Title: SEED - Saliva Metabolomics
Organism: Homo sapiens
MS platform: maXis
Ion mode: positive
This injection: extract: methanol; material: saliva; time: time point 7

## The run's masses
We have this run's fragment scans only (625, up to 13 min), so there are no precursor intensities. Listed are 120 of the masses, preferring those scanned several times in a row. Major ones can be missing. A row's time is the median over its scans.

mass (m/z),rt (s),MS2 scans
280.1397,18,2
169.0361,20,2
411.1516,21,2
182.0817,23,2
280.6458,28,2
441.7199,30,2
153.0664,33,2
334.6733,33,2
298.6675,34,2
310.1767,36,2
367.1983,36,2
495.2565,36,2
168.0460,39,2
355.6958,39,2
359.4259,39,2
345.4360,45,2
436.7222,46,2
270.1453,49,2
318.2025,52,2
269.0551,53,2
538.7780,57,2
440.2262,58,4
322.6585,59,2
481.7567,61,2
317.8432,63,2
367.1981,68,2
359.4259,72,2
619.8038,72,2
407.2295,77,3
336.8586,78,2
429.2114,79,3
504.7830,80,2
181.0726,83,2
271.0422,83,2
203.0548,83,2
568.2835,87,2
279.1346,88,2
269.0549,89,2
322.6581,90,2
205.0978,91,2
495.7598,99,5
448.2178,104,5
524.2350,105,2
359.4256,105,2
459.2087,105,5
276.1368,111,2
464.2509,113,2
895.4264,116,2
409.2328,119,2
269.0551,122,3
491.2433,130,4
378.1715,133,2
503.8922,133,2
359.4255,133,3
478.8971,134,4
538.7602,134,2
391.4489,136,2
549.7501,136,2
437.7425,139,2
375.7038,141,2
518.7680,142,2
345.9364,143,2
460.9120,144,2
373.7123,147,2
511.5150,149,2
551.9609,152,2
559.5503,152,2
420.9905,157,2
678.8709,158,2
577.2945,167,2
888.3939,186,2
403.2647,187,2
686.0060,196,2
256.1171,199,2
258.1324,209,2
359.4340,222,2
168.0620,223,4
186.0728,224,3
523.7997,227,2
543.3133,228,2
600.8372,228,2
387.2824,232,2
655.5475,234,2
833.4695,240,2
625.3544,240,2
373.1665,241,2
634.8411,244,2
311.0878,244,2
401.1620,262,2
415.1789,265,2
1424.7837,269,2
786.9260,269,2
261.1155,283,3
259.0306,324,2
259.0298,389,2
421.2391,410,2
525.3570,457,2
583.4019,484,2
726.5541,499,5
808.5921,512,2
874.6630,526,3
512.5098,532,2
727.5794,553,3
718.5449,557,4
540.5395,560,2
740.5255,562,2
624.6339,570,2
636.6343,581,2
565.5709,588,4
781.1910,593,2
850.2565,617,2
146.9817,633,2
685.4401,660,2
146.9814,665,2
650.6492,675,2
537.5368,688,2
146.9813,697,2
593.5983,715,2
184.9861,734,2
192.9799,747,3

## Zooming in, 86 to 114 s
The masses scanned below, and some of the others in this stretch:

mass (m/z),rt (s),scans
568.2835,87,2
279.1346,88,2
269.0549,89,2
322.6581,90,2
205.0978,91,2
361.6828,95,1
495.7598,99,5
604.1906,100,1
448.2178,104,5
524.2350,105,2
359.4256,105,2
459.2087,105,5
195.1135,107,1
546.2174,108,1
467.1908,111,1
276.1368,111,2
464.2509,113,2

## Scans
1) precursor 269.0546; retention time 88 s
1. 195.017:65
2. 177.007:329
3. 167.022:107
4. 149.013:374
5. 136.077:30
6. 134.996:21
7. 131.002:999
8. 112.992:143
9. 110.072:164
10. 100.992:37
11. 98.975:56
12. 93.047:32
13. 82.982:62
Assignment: Likely metal adduct ion. Confidence 0.70.

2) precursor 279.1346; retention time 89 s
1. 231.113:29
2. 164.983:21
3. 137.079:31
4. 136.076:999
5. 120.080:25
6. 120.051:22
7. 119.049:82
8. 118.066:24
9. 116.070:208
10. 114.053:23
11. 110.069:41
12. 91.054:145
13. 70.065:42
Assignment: [M+H]+ of tyrosyl-proline (C14H18N2O4); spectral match. NC(Cc1ccc(O)cc1)C(=O)N1CCCC1C(=O)O.
Peak assignments: 70.065 C4H8N+ pyrrolinium (proline/pyrrolidine immonium); 91.054 C7H7+ benzyl/tropylium; 116.070 C5H10NO2+ (piece *N1CCCC1C(=O)O); 118.066 C8H8N+; 119.049 C8H7O+; 136.076 C8H10NO+ tyrosine immonium

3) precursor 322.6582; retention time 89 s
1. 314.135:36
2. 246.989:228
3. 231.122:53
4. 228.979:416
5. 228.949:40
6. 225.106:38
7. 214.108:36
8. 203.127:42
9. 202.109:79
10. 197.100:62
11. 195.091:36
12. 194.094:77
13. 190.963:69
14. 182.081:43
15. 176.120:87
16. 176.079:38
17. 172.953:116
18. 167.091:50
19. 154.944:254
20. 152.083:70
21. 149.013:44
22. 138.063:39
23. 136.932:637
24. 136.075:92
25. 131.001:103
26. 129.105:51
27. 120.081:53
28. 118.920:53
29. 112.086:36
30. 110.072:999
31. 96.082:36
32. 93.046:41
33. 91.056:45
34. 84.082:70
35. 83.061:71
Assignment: By mass alone: 84.082 C5H10N+, 83.061 C4H7N2+. No confident formula. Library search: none.

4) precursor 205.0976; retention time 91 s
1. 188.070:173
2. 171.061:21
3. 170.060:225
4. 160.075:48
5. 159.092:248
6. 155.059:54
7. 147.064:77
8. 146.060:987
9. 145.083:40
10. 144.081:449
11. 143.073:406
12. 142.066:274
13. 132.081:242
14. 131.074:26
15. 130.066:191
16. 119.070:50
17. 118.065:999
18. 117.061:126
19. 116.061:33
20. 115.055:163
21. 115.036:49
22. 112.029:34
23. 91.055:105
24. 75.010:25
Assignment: Level 2: Tryptophan | C11H12N2O2 | [M+H]+ | NC(Cc1c[nH]c2ccccc12)C(=O)O.
Peak assignments: 91.055 C7H7+; 115.055 C9H7+ loss of C2H6N2O2; 118.065 C8H8N+ (piece *c1c[nH]c2ccccc12); 130.066 C9H8N+ indolylmethyl (quinolinium); 132.081 C9H10N+ (piece *Cc1c[nH]c2ccccc12); 142.066 C10H8N+ loss of CH5NO2; 144.081 C10H10N+ loss of CH3NO2; 146.060 C9H8NO+ loss of C2H5NO; 159.092 C10H11N2+ tryptophan immonium; 170.060 C11H8NO+ loss of H2O + NH3; 188.070 C11H10NO2+ loss of NH3

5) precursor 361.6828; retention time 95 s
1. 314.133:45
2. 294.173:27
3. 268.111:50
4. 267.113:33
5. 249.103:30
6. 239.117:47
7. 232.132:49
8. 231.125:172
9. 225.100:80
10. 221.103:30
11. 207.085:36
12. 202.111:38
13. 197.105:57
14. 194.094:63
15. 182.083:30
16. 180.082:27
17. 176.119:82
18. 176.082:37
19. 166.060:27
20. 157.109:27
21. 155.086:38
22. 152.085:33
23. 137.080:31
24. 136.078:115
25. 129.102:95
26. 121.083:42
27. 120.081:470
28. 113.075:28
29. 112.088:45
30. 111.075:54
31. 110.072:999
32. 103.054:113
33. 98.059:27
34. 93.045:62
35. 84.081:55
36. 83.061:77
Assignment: By mass alone: 120.081 C8H10N+, 84.081 C5H10N+, 83.061 C4H7N2+. Commonly read as 120.081 (phenylalanine immonium), though other structures fit. No confident formula. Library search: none.

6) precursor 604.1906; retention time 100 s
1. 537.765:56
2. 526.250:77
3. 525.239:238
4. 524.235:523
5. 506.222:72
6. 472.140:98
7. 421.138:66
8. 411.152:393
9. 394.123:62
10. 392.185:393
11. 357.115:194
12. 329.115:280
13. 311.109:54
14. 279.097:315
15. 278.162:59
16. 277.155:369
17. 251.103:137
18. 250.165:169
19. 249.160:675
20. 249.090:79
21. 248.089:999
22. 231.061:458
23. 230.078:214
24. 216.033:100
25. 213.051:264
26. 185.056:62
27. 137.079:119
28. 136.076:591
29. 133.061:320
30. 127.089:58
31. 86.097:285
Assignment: Mass differences fit SO3 to 524.235. By mass alone: 86.097 C5H12N+. Commonly read as 86.097 (leucine or isoleucine immonium), though other structures fit. No confident formula. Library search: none.

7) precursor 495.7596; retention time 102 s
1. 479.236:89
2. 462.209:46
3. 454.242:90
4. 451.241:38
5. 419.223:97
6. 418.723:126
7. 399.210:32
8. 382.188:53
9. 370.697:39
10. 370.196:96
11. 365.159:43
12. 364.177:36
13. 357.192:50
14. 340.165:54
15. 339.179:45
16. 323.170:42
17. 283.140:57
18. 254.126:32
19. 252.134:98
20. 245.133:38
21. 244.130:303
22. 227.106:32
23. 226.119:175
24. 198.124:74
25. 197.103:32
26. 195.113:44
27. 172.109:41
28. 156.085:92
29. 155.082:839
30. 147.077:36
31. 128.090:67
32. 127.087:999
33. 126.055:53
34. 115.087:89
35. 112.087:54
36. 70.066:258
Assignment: By mass alone: 115.087 C5H11N2O+, 70.066 C4H8N+. Commonly read as 70.066 (proline immonium), though other structures fit. No confident formula. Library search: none.

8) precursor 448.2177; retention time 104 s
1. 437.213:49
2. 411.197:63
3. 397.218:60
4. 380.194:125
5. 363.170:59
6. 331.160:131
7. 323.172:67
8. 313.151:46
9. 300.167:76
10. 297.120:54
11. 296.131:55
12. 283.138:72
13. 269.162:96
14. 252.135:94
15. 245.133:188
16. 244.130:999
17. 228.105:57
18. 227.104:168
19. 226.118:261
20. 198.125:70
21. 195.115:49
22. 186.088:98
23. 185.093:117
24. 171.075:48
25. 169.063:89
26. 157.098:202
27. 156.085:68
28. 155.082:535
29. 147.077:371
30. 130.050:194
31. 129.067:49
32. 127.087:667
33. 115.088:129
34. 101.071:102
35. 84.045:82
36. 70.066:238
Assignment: By mass alone: 115.088 C5H11N2O+, 101.071 C4H9N2O+, 84.045 C4H6NO+, 70.066 C4H8N+. Commonly read as 70.066 (proline immonium), though other structures fit. No confident formula. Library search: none.

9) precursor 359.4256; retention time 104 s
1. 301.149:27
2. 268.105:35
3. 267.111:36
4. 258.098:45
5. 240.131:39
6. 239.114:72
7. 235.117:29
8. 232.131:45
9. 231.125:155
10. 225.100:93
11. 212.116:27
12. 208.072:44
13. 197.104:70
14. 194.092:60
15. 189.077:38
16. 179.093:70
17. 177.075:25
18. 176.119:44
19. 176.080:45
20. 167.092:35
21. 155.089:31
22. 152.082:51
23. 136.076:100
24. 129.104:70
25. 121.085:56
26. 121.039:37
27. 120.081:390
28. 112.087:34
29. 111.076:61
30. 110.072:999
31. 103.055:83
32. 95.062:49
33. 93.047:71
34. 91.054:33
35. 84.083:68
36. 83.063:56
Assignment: By mass alone: 129.104 C6H13N2O+, 103.055 C8H7+. No confident formula. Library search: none.

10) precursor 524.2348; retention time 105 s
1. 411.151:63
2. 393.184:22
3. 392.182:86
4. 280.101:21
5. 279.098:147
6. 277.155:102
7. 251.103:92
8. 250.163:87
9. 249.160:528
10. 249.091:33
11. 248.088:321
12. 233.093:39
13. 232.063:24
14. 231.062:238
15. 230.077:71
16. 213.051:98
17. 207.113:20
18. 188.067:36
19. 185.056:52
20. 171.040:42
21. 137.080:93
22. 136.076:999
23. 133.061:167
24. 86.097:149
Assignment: C23H34N5O9+; most likely C23H33N5O9 as [M+H]+. No structure assigned. Confidence 1.00.
Peak assignments: 86.097 C5H12N+; 133.061 C4H9N2O3+; 136.076 C8H10NO+; 171.040 C6H7N2O4+; 185.056 C7H9N2O4+; 213.051 C8H9N2O5+; 230.077 C8H12N3O5+; 231.062 C8H11N2O6+; 248.088 C8H14N3O6+; 249.160 C14H21N2O2+; 251.103 C12H15N2O4+; 277.155 C15H21N2O3+; 279.098 C13H15N2O5+; 411.151 C17H23N4O8+

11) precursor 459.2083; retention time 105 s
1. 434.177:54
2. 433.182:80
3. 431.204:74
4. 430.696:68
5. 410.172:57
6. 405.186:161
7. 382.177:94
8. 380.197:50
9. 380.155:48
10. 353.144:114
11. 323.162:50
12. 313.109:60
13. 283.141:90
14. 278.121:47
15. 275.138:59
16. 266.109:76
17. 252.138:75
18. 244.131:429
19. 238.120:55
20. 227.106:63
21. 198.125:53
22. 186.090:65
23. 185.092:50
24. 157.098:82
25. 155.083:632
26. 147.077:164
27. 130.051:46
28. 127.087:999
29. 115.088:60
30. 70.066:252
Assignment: By mass alone: 115.088 C5H11N2O+, 70.066 C4H8N+. Commonly read as 70.066 (proline immonium), though other structures fit. No confident formula. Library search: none.

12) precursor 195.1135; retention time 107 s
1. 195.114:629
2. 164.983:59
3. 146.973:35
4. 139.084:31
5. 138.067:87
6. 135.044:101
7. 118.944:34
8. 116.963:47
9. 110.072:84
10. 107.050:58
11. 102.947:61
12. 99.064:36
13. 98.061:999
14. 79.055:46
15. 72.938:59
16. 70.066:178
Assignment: Composition C10H15N2O2+; not identified further. Confidence 1.00.
Peak assignments: 70.066 C4H8N+; 79.055 C6H7+; 98.061 C5H8NO+ loss of C5H7NO; 107.050 C7H7O+ loss of C3H8N2O; 135.044 C8H7O2+ loss of C2H8N2; 195.114 precursor

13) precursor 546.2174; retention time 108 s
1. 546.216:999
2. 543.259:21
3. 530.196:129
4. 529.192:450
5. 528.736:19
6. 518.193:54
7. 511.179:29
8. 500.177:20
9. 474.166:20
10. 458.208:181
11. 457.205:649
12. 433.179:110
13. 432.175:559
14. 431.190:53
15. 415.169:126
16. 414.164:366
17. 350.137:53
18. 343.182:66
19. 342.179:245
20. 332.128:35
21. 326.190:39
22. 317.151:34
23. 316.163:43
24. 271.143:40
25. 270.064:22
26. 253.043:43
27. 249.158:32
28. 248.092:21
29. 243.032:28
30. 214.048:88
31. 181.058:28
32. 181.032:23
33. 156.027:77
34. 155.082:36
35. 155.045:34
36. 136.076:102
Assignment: Appears at about the same time as scan 10, and together they fit one molecule, C23H33N5O9, as [M+H]+ there and [M+Na]+ here. So this ion is probably C23H33N5NaO9+.
Peak assignments: 136.076 C8H10NO+; 155.045 C6H7N2O3+; 431.190 C19H28N4NaO6+; 529.192 C23H30N4NaO9+ loss of NH3; 546.216 precursor
Possible structures for C23H33N5O9 [M+Na]+ (probability): CC(C)CC(N)C(=O)NC(Cc1ccc(O)cc1)C(=O)NC(CC(=O)O)C(=O)NC(CC(N)=O)C(=O)O (in silico) (0.09); CCC(C)C(N)C(=O)NC(Cc1ccc(O)cc1)C(=O)NC(CC(=O)O)C(=O)NC(CC(N)=O)C(=O)O (in silico) (0.07); not listed (0.84)

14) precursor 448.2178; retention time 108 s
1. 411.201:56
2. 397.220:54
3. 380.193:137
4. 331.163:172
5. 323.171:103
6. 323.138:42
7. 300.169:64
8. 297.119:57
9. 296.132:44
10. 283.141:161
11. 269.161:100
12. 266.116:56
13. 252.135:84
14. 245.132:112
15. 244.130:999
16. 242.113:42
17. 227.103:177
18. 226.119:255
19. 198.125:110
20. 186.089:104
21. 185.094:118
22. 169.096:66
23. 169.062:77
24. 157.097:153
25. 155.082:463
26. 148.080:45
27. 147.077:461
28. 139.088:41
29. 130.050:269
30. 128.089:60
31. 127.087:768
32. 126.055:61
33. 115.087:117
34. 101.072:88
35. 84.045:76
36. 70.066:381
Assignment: By mass alone: 115.087 C5H11N2O+, 101.072 C4H9N2O+, 84.045 C4H6NO+, 70.066 C4H8N+. Commonly read as 70.066 (proline immonium), though other structures fit. No confident formula. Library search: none.

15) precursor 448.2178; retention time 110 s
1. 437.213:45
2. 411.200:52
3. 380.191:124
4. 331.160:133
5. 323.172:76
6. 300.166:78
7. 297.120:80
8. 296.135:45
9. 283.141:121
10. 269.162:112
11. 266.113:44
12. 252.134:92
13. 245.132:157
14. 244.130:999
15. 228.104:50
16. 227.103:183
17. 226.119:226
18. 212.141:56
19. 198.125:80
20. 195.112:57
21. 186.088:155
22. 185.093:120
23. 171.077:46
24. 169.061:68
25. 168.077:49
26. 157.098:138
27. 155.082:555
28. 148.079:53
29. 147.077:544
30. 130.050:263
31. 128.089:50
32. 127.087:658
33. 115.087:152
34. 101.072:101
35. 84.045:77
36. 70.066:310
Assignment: By mass alone: 130.050 C5H8NO3+, 115.087 C5H11N2O+, 101.072 C4H9N2O+, 84.045 C4H6NO+, 70.066 C4H8N+. Commonly read as 70.066 (proline immonium), though other structures fit. No confident formula. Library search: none.

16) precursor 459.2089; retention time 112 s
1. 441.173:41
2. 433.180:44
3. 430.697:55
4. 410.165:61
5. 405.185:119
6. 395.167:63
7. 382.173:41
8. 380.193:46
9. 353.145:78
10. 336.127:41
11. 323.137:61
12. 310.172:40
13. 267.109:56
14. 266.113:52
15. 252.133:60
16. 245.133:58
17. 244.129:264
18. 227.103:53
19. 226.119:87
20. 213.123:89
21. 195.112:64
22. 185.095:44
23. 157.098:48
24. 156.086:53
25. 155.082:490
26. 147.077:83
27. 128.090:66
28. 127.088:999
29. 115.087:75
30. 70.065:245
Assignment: By mass alone: 115.087 C5H11N2O+, 70.065 C4H8N+. Commonly read as 70.065 (proline immonium), though other structures fit. No confident formula. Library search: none.

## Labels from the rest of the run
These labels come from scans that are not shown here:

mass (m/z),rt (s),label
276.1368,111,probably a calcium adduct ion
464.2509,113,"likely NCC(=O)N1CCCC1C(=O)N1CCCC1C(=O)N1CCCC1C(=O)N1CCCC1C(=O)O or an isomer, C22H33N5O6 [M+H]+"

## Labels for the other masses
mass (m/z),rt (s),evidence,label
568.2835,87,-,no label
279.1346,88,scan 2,"putatively tyrosyl-proline, C14H18N2O4 [M+H]+"
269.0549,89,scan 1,probably a metal adduct ion
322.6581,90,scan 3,no label
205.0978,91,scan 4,"putatively Tryptophan, C11H12N2O2 [M+H]+"
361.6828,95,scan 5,no label
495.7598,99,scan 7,no label
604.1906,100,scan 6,no label
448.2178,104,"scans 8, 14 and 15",no label
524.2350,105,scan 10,probably C23H33N5O9 [M+H]+
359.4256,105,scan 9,no label
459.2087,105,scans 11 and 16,no label
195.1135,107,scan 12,C10H15N2O2+
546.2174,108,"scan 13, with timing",probably [M+Na]+ of the molecule that gives 524.2350 (C23H33N5O9)
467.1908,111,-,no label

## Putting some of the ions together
- At 105 s, 2 masses probably come from one molecule, C23H33N5O9: 524.2350 [M+H]+ and 546.2174 [M+Na]+.